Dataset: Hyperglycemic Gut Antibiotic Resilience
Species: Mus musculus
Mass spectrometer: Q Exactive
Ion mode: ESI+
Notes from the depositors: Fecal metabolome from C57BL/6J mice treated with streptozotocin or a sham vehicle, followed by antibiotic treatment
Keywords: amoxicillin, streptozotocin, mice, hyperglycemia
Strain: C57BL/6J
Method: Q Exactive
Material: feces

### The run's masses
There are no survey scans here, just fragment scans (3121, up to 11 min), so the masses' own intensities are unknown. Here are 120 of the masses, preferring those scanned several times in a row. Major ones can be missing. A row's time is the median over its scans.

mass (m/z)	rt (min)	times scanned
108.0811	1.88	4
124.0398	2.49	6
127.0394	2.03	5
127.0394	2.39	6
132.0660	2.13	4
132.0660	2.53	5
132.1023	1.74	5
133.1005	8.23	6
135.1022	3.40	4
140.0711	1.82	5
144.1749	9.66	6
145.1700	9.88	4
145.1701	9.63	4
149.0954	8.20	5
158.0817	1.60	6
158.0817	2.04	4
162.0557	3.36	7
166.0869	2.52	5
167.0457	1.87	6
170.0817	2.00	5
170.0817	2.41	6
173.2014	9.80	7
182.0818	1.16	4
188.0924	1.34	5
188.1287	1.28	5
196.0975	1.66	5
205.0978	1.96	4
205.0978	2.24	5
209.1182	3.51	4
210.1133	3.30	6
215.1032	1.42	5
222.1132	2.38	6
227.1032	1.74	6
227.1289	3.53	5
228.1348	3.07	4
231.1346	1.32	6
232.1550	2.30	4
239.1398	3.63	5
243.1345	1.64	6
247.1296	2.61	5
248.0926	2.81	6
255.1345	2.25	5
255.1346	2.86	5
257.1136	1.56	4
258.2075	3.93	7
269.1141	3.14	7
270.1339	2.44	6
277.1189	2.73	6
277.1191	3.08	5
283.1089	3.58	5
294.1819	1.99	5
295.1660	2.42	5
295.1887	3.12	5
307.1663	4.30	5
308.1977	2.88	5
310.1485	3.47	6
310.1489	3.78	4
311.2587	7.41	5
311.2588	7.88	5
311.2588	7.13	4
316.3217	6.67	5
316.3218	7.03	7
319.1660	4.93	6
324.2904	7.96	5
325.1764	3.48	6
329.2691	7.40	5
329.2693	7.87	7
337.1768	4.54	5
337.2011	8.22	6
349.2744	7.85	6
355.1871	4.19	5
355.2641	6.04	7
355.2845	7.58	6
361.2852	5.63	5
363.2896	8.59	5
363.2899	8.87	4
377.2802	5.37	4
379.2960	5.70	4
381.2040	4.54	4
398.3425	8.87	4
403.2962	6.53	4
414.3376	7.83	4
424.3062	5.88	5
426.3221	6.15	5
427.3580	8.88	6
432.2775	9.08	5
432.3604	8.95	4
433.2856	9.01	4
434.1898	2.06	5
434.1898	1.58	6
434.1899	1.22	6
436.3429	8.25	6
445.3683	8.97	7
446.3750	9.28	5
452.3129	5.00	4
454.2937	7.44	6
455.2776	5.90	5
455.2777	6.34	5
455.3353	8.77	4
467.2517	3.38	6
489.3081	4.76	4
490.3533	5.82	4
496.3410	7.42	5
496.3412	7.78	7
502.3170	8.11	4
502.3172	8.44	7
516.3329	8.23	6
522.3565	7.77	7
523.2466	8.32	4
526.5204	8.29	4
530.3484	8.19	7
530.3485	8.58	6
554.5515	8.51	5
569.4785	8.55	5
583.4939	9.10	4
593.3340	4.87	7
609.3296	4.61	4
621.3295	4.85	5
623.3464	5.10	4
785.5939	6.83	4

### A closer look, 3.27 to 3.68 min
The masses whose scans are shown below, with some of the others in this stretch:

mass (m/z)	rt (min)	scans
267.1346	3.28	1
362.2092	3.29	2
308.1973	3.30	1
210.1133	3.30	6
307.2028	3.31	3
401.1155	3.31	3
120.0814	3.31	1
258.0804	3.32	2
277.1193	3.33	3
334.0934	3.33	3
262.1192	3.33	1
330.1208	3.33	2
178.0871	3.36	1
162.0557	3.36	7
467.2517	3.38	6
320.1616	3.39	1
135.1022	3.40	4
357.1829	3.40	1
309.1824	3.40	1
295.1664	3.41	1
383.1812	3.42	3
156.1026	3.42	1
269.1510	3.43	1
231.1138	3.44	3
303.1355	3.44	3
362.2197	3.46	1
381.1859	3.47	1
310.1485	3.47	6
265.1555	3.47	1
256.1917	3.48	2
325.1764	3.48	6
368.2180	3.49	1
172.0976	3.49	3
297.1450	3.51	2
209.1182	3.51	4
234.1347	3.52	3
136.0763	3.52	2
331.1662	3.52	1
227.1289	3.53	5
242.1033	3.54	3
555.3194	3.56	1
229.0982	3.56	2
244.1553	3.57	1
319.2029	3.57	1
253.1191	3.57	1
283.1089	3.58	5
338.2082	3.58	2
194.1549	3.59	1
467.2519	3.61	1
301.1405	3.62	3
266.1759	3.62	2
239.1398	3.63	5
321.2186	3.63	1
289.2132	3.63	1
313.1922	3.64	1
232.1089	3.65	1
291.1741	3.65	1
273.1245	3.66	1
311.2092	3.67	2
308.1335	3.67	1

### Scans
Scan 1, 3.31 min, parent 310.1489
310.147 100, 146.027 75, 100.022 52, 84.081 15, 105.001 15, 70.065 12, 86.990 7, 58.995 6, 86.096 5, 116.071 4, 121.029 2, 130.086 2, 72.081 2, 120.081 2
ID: Tentative formulas, best first: C16H24NO3S+ 0.22. Low-mass fragments fit 116.071 C5H10NO2+, 86.096 C5H12N+, 84.081 C5H10N+, 70.065 C4H8N+. Possible markers: 84.081 (lysine or pipecolate immonium), 70.065 (proline immonium).

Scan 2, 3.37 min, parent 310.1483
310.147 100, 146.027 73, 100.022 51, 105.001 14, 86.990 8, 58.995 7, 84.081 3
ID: Tentative formulas, best first: C16H24NO3S+ 0.89. The first would be C16H23NO3S as [M+H]+. Assuming C16H24NO3S+: assigned ions: 146.027 C5H8NO2S+, 105.001 C3H5O2S+, 100.022 C4H6NS+, 86.990 C3H3OS+, 58.995 C2H3S+.

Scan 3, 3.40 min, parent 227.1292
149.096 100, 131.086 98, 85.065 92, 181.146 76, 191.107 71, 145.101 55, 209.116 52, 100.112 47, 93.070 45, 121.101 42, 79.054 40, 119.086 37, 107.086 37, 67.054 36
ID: Mass differences fit 2 H2O to 191.107. Low-mass fragments fit 149.096 C10H13O+, 121.101 C9H13+, 119.086 C9H11+, 107.086 C8H11+, 100.112 C6H14N+, 93.070 C7H9+, 85.065 C5H9O+, 79.054 C6H7+, 67.054 C5H7+.

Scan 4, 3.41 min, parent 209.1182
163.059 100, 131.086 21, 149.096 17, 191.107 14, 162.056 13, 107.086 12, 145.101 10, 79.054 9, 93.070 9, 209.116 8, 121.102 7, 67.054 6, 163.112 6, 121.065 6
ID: Ion formula C12H17O3+; adduct and structure open. Much of the strong signal is not assigned to this ion.

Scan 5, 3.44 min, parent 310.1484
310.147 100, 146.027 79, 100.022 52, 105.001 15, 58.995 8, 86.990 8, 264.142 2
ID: Tentative formulas, best first: C16H24NO3S+ 0.87. The first would be C16H23NO3S as [M+H]+. Assuming C16H24NO3S+: peaks explained: 146.027 C5H8NO2S+, 105.001 C3H5O2S+, 100.022 C4H6NS+, 86.990 C3H3OS+, 58.995 C2H3S+.

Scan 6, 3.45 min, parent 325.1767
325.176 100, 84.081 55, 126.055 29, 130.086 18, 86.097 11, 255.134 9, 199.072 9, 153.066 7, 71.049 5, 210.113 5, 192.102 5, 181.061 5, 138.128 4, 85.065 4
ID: Ion formula probably C16H25N2O5+. Confidence 0.87.
Fragment ions: 325.176 = C16H25N2O5+ precursor | 255.134 = C12H19N2O4+ (loss of C4H6O) | 210.113 = C11H16NO3+ | 199.072 = C8H11N2O4+ | 192.102 = C11H14NO2+ | 181.061 = C8H9N2O3+ | 153.066 = C7H9N2O2+ | 138.128 = C9H16N+ | 130.086 = C6H12NO2+ | 126.055 = C6H8NO2+ | 86.097 = C5H12N+ | 85.065 = C5H9O+ | 84.081 = C5H10N+ | 71.049 = C4H7O+

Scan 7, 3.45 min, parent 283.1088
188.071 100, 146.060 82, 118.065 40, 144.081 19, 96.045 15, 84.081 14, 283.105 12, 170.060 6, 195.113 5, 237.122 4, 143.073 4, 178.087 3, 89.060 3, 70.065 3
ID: Ion formula C16H15N2O3+; adduct and structure open. Confidence 0.94.
Structure candidates for C16H15N2O3 [M]+, most likely first: O=C(O)C(Cc1c[nH]c2ccccc12)[n+]1cccc(O)c1 (in silico): 0.23 | something else: 0.77
Fragment ions: 283.105 = C16H15N2O3+ precursor | 188.071 = C11H10NO2+ (loss of C5H5NO) | 170.060 = C11H8NO+ | 146.060 = C9H8NO+ | 144.081 = C10H10N+ | 118.065 = C8H8N+ | 96.045 = C5H6NO+

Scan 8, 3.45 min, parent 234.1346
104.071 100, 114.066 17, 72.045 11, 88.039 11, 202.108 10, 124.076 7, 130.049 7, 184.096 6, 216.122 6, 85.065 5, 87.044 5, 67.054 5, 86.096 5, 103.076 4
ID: [M+H]+ of C10H19NO5; best candidate, uncertain: Methyl pantothenate, COC(=O)CCNC(=O)C(O)C(C)(C)CO. Confidence 0.63.
Structure candidates for C10H19NO5 [M+H]+, most likely first: Methyl pantothenate, COC(=O)CCNC(=O)C(O)C(C)(C)CO: 0.63 | something else: 0.37
Fragment ions: 216.122 = C10H18NO4+ (loss of H2O) | 202.108 = C9H16NO4+ (loss of CH4O) | 184.096 = C9H14NO3+ | 130.049 = C5H8NO3+ | 124.076 = C7H10NO+ | 104.071 = C4H10NO2+ | 103.076 = C5H11O2+ | 88.039 = C3H6NO2+ | 87.044 = C4H7O2+ | 86.096 = C5H12N+ | 85.065 = C5H9O+ | 72.045 = C3H6NO+ | 67.054 = C5H7+

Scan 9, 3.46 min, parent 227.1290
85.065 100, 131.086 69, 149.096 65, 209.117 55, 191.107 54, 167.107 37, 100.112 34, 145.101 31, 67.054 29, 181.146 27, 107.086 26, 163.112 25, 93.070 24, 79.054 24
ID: Likely 12-hydroxyjasmonic acid, O=C(O)CC1CCC(=O)C1CC=CCCO (C12H18O4, [M+H]+). Confidence 0.87.
Structure candidates for C12H18O4 [M+H]+, most likely first: 12-hydroxyjasmonic acid, O=C(O)CC1CCC(=O)C1CC=CCCO: 0.87 | 5-[2-(5-acetyloxolan-2-yl)ethyl]oxolan-2-one, CC(=O)C1CCC(CCC2CCC(=O)O2)O1: 0.03 | something else: 0.10
Fragment ions: 209.117 = C12H17O3+ (loss of H2O) | 191.107 = C12H15O2+ (loss of 2 H2O) | 167.107 = C10H15O2+ (loss of C2H4O2) | 163.112 = C11H15O+ (loss of CH2O2 + H2O) | 149.096 = C10H13O+ (loss of C2H6O3) | 145.101 = C11H13+ | 131.086 = C10H11+ | 107.086 = C8H11+ | 93.070 = C7H9+ | 85.065 = C5H9O+ | 79.054 = C6H7+ | 67.054 = C5H7+

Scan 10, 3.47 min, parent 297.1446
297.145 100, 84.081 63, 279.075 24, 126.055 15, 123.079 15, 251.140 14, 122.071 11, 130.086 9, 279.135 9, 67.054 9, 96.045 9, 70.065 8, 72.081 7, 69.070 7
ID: Likely formula C14H20N2O5 ([M+H]+, ion C14H21N2O5+). Confidence 0.77.
Fragment ions: 297.145 = C14H21N2O5+ precursor | 279.135 = C14H19N2O4+ (loss of H2O) | 251.140 = C13H19N2O3+ (loss of CH2O2) | 130.086 = C6H12NO2+ | 126.055 = C6H8NO2+ | 96.045 = C5H6NO+ | 84.081 = C5H10N+ | 72.081 = C4H10N+ | 70.065 = C4H8N+ | 69.070 = C5H9+ | 67.054 = C5H7+

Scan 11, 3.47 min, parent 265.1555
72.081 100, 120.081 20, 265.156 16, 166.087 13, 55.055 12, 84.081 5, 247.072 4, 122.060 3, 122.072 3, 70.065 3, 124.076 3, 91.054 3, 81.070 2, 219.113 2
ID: Likely Valylphenylalanine, CC(C)C(N)C(=O)NC(Cc1ccccc1)C(=O)O or a close isomer (C14H20N2O3, [M+H]+). Confidence 0.75.
Fragment ions: 265.156 = C14H21N2O3+ precursor | 166.087 = C9H12NO2+ (loss of C5H9NO) | 120.081 = C8H10N+ | 84.081 = C5H10N+ | 72.081 = C4H10N+ | 55.055 = C4H7+

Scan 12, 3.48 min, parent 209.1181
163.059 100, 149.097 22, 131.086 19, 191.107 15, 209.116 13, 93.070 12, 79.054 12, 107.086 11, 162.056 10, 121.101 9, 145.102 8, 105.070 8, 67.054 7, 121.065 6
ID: Elutes with scan 9, and together they fit one molecule, C12H18O4, as [M+H]+ there and [M+H-H2O]+ here. The ion is then C12H17O3+.

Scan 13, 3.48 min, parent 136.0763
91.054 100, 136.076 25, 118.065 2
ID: Ion formula C8H10NO+; adduct and structure open. Confidence 1.00.
Fragment ions: 136.076 = C8H10NO+ precursor | 91.054 = C7H7+ (loss of CH3NO)

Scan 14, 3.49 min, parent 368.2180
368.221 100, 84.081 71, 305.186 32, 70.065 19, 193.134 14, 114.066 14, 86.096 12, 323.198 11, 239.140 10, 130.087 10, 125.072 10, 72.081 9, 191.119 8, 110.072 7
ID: Tentative formulas, best first: C18H30N3O5+ 0.13. Low-mass fragments fit 130.087 C6H12NO2+, 125.072 C6H9N2O+, 114.066 C4H8N3O+, 86.096 C5H12N+, 84.081 C5H10N+, 72.081 C4H10N+, 70.065 C4H8N+. Possible markers: 86.096 (leucine or isoleucine immonium), 84.081 (lysine or pipecolate immonium), 70.065 (proline immonium).

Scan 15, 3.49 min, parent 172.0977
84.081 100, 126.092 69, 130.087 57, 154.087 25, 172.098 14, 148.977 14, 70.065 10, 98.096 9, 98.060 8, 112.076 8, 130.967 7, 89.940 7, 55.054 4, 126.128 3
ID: Likely formula C8H13NO3 ([M+H]+, ion C8H14NO3+). Confidence 0.87.
Fragment ions: 172.098 = C8H14NO3+ precursor | 154.087 = C8H12NO2+ (loss of H2O) | 130.087 = C6H12NO2+ (loss of C2H2O) | 126.092 = C7H12NO+ (loss of CH2O2) | 112.076 = C6H10NO+ (loss of C2H4O2) | 98.096 = C6H12N+ (loss of C2H2O3) | 98.060 = C5H8NO+ (loss of C3H6O2) | 84.081 = C5H10N+ (loss of C3H4O3) | 70.065 = C4H8N+ | 55.054 = C4H7+

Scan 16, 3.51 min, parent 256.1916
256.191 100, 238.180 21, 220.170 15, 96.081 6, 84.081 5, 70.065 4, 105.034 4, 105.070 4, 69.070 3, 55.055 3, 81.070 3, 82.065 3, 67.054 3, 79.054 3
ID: Ion formula C14H26NO3+; adduct and structure open. Confidence 1.00.
Fragment ions: 256.191 = C14H26NO3+ precursor | 238.180 = C14H24NO2+ (loss of H2O) | 220.170 = C14H22NO+ (loss of 2 H2O) | 105.070 = C8H9+ | 105.034 = C7H5O+ | 96.081 = C6H10N+ | 84.081 = C5H10N+ | 82.065 = C5H8N+ | 81.070 = C6H9+ | 79.054 = C6H7+ | 70.065 = C4H8N+ | 69.070 = C5H9+ | 67.054 = C5H7+ | 55.055 = C4H7+

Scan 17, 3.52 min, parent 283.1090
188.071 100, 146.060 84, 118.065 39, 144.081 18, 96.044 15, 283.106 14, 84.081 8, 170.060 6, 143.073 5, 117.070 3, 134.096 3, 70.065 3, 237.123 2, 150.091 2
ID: Ion formula C16H15N2O3+; adduct and structure open. Confidence 0.94.
Structure candidates for C16H15N2O3 [M]+, most likely first: O=C(O)C(Cc1c[nH]c2ccccc12)[n+]1cccc(O)c1 (in silico): 0.23 | something else: 0.77
Fragment ions: 283.106 = C16H15N2O3+ precursor | 188.071 = C11H10NO2+ (loss of C5H5NO) | 170.060 = C11H8NO+ | 146.060 = C9H8NO+ | 144.081 = C10H10N+ | 118.065 = C8H8N+ | 96.044 = C5H6NO+

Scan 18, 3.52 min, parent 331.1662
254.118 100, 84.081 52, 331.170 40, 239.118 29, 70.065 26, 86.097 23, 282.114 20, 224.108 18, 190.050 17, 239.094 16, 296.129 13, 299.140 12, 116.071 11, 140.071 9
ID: Likely formula C18H22N2O4 ([M+H]+, ion C18H23N2O4+). A better scan would help confirm this. Confidence 0.75.
Fragment ions: 331.170 = C18H23N2O4+ precursor | 299.140 = C17H19N2O3+ (loss of CH4O) | 296.129 = C18H18NO3+ (loss of H2O + NH3) | 282.114 = C17H16NO3+ | 254.118 = C16H16NO2+ (loss of C2H7NO2) | 239.118 = C15H15N2O+ (loss of C3H8O3) | 239.094 = C15H13NO2+• | 224.108 = C15H14NO+ | 190.050 = C10H8NO3+ | 140.071 = C7H10NO2+ | 116.071 = C5H10NO2+ | 86.097 = C5H12N+ | 84.081 = C5H10N+ | 70.065 = C4H8N+

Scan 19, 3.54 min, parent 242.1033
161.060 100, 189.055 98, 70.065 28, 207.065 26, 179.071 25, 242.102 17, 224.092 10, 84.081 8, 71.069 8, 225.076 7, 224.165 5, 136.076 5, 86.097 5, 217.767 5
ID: Ion formula C11H16NO5+; adduct and structure open. Confidence 1.00.
Fragment ions: 242.102 = C11H16NO5+ precursor | 225.076 = C11H13O5+ (loss of NH3) | 224.092 = C11H14NO4+ (loss of H2O) | 207.065 = C11H11O4+ (loss of H2O + NH3) | 189.055 = C11H9O3+ (loss of 2 H2O + NH3) | 179.071 = C10H11O3+ (loss of CH5NO2) | 161.060 = C10H9O2+

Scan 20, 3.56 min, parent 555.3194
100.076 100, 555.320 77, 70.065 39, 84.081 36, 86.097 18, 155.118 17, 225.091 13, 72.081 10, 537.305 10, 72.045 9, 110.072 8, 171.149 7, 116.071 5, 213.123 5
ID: Tentative formulas, best first: C30H43N4O6+ 0.36. Low-mass fragments fit 171.149 C9H19N2O+, 155.118 C8H15N2O+, 116.071 C5H10NO2+, 110.072 C5H8N3+, 100.076 C5H10NO+, 86.097 C5H12N+, 84.081 C5H10N+, 72.081 C4H10N+, 72.045 C3H6NO+, 70.065 C4H8N+. Possible markers: 86.097 (leucine or isoleucine immonium), 84.081 (lysine or pipecolate immonium), 70.065 (proline immonium).

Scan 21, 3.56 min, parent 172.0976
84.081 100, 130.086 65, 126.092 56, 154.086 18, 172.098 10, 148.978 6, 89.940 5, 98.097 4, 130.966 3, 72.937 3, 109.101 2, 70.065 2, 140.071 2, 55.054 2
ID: Likely formula C8H13NO3 ([M+H]+, ion C8H14NO3+). Confidence 0.88.
Fragment ions: 172.098 = C8H14NO3+ precursor | 154.086 = C8H12NO2+ (loss of H2O) | 130.086 = C6H12NO2+ (loss of C2H2O) | 126.092 = C7H12NO+ (loss of CH2O2) | 84.081 = C5H10N+ (loss of C3H4O3)

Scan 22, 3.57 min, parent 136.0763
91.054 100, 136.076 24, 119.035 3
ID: Ion formula C8H10NO+; adduct and structure open. Confidence 1.00.
Fragment ions: 136.076 = C8H10NO+ precursor | 91.054 = C7H7+ (loss of CH3NO)

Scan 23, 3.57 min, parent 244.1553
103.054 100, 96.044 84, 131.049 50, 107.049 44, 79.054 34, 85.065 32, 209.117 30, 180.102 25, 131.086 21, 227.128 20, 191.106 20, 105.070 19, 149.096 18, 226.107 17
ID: Elutes with scan 9, and the two masses fit one molecule, C12H18O4, as [M+H]+ there and [M+NH4]+ here. So this ion is probably C12H22NO4+.
Fragment ions: 227.128 = C12H19O4+ (loss of NH3) | 209.117 = C12H17O3+ (loss of H2O + NH3) | 191.106 = C12H15O2+ (loss of 2 H2O + NH3) | 180.102 = C10H14NO2+ | 149.096 = C10H13O+ | 131.086 = C10H11+ | 131.049 = C9H7O+ | 107.049 = C7H7O+ | 105.070 = C8H9+ | 103.054 = C8H7+ | 85.065 = C5H9O+ | 79.054 = C6H7+

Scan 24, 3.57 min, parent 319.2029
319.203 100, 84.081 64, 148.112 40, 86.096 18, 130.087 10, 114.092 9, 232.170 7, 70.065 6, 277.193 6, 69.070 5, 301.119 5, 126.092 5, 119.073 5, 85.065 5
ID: Tentative formulas, best first: C18H27N2O3+ 0.28. Low-mass fragments fit 148.112 C10H14N+, 130.087 C6H12NO2+, 126.092 C7H12NO+, 114.092 C6H12NO+, 86.096 C5H12N+, 85.065 C5H9O+, 84.081 C5H10N+, 70.065 C4H8N+, 69.070 C5H9+. Possible markers: 86.096 (leucine or isoleucine immonium), 84.081 (lysine or pipecolate immonium).

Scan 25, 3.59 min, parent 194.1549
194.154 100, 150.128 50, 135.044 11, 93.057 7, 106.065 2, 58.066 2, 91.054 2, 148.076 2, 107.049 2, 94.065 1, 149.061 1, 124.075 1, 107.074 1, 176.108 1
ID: Tentative formulas, best first: C12H20NO+ 0.54. The first would be C12H19NO as [M+H]+. Assuming C12H20NO+: assigned product ions: 150.128 C10H16N+, 106.065 C7H8N+, 91.054 C7H7+, 58.066 C3H8N+.

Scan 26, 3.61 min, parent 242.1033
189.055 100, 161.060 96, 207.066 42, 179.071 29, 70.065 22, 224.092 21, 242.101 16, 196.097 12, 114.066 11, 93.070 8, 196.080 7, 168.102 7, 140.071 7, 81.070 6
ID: Ion formula C11H16NO5+; adduct and structure open. Confidence 1.00.
Fragment ions: 242.101 = C11H16NO5+ precursor | 224.092 = C11H14NO4+ (loss of H2O) | 207.066 = C11H11O4+ (loss of H2O + NH3) | 196.097 = C10H14NO3+ (loss of CH2O2) | 189.055 = C11H9O3+ (loss of 2 H2O + NH3) | 179.071 = C10H11O3+ (loss of CH5NO2) | 168.102 = C9H14NO2+ (loss of C2H2O3) | 161.060 = C10H9O2+ | 93.070 = C7H9+ | 81.070 = C6H9+

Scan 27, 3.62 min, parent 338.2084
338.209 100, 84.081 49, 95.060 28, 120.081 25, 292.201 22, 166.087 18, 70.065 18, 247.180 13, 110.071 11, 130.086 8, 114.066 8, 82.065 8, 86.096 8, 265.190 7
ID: C17H28N3O4+ fits the precursor's mass; [M+H]+ of C17H27N3O4. Structure not assigned.
Fragment ions: 338.209 = C17H28N3O4+ precursor | 292.201 = C16H26N3O2+ (loss of CH2O2) | 265.190 = C15H25N2O2+ (loss of C2H3NO2) | 247.180 = C15H23N2O+ (loss of C2H5NO3) | 166.087 = C9H12NO2+ | 130.086 = C6H12NO2+ | 120.081 = C8H10N+ | 114.066 = C4H8N3O+ | 110.071 = C5H8N3+ | 95.060 = C5H7N2+ | 86.096 = C5H12N+ | 84.081 = C5H10N+ | 82.065 = C5H8N+ | 70.065 = C4H8N+

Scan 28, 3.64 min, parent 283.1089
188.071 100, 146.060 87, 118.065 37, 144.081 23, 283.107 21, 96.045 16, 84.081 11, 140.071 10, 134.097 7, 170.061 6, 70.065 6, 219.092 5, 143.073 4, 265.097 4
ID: Ion formula C16H15N2O3+; adduct and structure open. Confidence 0.94.
Fragment ions: 283.107 = C16H15N2O3+ precursor | 265.097 = C16H13N2O2+ (loss of H2O) | 219.092 = C15H11N2+ (loss of CH2O2 + H2O) | 188.071 = C11H10NO2+ (loss of C5H5NO) | 170.061 = C11H8NO+ | 146.060 = C9H8NO+ | 144.081 = C10H10N+ | 140.071 = C7H10NO2+ | 118.065 = C8H8N+ | 96.045 = C5H6NO+ | 70.065 = C4H8N+

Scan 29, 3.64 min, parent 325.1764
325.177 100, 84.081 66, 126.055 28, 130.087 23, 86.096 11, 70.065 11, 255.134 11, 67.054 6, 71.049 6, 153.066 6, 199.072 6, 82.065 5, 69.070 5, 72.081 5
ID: Ion formula probably C16H25N2O5+. Confidence 0.87.
Fragment ions: 325.177 = C16H25N2O5+ precursor | 255.134 = C12H19N2O4+ (loss of C4H6O) | 199.072 = C8H11N2O4+ | 153.066 = C7H9N2O2+ | 130.087 = C6H12NO2+ | 126.055 = C6H8NO2+ | 86.096 = C5H12N+ | 84.081 = C5H10N+ | 82.065 = C5H8N+ | 72.081 = C4H10N+ | 71.049 = C4H7O+ | 70.065 = C4H8N+ | 69.070 = C5H9+ | 67.054 = C5H7+

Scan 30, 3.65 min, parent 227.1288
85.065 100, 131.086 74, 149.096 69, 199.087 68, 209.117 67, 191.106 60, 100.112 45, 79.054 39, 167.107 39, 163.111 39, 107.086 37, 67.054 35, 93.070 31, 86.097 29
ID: Mass differences fit 2 H2O to 191.106, C2H4O2 to 167.107, CH2O2 + H2O to 163.111. Low-mass fragments fit 149.096 C10H13O+, 107.086 C8H11+, 93.070 C7H9+, 86.097 C5H12N+, 85.065 C5H9O+, 79.054 C6H7+, 67.054 C5H7+. Possible markers: 86.097 (leucine or isoleucine immonium).

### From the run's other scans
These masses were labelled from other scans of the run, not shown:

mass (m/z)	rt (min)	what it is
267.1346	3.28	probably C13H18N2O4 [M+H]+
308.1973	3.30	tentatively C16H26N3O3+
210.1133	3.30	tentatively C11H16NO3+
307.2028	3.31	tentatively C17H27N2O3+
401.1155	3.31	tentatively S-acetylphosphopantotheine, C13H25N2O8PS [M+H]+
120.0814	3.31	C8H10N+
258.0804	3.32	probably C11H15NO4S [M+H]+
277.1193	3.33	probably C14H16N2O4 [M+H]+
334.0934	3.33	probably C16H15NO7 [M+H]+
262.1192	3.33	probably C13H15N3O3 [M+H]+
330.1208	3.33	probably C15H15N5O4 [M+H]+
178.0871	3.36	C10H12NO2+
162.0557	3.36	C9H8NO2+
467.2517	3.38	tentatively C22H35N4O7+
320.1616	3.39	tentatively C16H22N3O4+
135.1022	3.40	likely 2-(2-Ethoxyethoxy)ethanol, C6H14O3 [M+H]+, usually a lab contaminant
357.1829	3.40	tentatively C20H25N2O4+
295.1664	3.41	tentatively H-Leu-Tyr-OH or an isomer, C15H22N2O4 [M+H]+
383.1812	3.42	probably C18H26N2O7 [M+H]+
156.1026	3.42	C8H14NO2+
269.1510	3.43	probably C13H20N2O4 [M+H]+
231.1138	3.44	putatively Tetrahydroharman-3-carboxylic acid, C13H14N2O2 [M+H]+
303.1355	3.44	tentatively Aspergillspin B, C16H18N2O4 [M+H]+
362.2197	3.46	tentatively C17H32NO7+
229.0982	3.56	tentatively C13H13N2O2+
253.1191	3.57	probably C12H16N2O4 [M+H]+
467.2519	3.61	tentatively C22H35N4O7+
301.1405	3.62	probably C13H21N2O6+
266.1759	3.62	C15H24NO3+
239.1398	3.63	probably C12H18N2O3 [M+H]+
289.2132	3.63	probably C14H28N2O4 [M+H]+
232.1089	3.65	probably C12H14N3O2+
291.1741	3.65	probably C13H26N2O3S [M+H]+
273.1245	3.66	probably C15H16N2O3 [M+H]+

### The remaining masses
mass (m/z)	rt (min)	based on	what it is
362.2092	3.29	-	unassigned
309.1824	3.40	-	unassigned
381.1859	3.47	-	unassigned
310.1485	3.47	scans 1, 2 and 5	unassigned
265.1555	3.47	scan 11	likely Valylphenylalanine or an isomer, C14H20N2O3 [M+H]+
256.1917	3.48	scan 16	C14H26NO3+
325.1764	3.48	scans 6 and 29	tentatively C16H25N2O5+
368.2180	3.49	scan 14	unassigned
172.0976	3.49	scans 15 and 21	probably C8H13NO3 [M+H]+
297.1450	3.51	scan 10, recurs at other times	probably C14H20N2O5 [M+H]+ (perhaps background, or a peak's tail)
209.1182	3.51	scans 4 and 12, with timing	probably [M+H-H2O]+ of the molecule that gives 227.1289 (likely 12-hydroxyjasmonic acid)
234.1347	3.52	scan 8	tentatively Methyl pantothenate, C10H19NO5 [M+H]+
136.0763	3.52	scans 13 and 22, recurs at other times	C8H10NO+ (perhaps background, or a peak's tail)
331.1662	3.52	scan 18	probably C18H22N2O4 [M+H]+
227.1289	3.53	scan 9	likely 12-hydroxyjasmonic acid, C12H18O4 [M+H]+
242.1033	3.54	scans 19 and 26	C11H16NO5+
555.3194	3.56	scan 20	unassigned
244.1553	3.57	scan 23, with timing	probably [M+NH4]+ of the molecule that gives 227.1289 (likely 12-hydroxyjasmonic acid)
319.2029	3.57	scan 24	unassigned
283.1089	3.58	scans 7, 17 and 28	C16H15N2O3+
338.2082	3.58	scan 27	probably C17H27N3O4 [M+H]+
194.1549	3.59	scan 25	unassigned
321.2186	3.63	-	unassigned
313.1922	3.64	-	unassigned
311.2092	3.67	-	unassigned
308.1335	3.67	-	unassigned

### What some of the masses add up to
- At 3.53 min, 3 masses probably come from one molecule, likely 12-hydroxyjasmonic acid (C12H18O4): 227.1289 [M+H]+, 244.1553 [M+NH4]+ and 209.1182 [M+H-H2O]+.